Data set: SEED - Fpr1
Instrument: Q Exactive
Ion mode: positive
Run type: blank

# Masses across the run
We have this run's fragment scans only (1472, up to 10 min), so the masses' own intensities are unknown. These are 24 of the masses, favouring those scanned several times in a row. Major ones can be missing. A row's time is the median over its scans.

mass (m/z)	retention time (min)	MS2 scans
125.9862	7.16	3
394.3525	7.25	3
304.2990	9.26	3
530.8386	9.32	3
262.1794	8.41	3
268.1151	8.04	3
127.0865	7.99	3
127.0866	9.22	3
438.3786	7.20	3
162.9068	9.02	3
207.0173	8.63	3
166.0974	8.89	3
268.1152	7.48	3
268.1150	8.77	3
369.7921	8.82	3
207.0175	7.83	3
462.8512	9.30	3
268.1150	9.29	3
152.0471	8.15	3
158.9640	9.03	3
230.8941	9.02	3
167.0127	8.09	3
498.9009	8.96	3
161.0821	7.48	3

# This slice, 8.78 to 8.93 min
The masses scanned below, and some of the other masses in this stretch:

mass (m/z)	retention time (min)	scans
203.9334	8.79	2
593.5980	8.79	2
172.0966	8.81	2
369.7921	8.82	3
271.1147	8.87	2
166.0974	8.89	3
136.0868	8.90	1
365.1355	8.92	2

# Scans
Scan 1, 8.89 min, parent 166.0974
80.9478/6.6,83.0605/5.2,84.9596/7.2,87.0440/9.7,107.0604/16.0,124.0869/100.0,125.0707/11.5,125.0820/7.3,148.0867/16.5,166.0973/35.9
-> Ion C8H12N3O+, likely [M+H]+ of C8H11N3O; structure open. (p = 0.86).
Structure candidates for C8H11N3O [M+H]+, most likely first:
  N-(2,5-dimethylpyrimidin-4-yl)acetamide, CC(=O)Nc1nc(C)ncc1C (in silico) 0.09
  CC(=O)Nc1cnc(C)nc1C (in silico) 0.04
  CC(=O)Nc1nc(C)cnc1C (in silico) 0.04
  none of these 0.83
Assigned peaks:
  166.0973 C8H12N3O+ precursor
  148.0867 C8H10N3+ loss of H2O
  125.0707 C6H9N2O+ loss of C2H3N
  124.0869 C6H10N3+ loss of C2H2O
  107.0604 C6H7N2+ loss of C2H5NO
  83.0605 C4H7N2+ loss of C4H5NO

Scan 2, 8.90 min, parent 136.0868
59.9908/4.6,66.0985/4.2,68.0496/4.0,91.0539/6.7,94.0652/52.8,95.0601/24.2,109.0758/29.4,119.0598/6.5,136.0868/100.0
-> The ion is C7H10N3+. (p = 1.00).
Assigned peaks:
  136.0868 C7H10N3+ precursor
  119.0598 C7H7N2+ loss of NH3
  109.0758 C6H9N2+ loss of HCN
  95.0601 C5H7N2+ loss of C2H3N
  94.0652 C6H8N+ loss of CH2N2
  68.0496 C4H6N+ loss of C3H4N2

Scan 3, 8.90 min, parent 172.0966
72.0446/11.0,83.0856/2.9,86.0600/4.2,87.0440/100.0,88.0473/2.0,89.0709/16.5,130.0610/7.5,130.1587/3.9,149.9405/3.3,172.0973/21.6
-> The ion is C8H14NO3+. (p = 0.91).
Assigned peaks:
  172.0973 C8H14NO3+ precursor
  87.0440 C4H7O2+ loss of C4H7NO
  86.0600 C4H8NO+ loss of C4H6O2
  72.0446 C3H6NO+ loss of C5H8O2

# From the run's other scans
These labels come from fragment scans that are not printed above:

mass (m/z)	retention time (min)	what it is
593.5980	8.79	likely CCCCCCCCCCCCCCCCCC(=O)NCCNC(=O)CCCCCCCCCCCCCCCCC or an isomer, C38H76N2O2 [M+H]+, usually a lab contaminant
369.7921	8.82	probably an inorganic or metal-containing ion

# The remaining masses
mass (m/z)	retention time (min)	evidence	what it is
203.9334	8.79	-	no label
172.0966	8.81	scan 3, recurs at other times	C8H14NO3+ (perhaps background, or a peak's tail)
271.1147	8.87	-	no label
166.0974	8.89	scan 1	probably C8H11N3O [M+H]+
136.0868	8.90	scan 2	C7H10N3+
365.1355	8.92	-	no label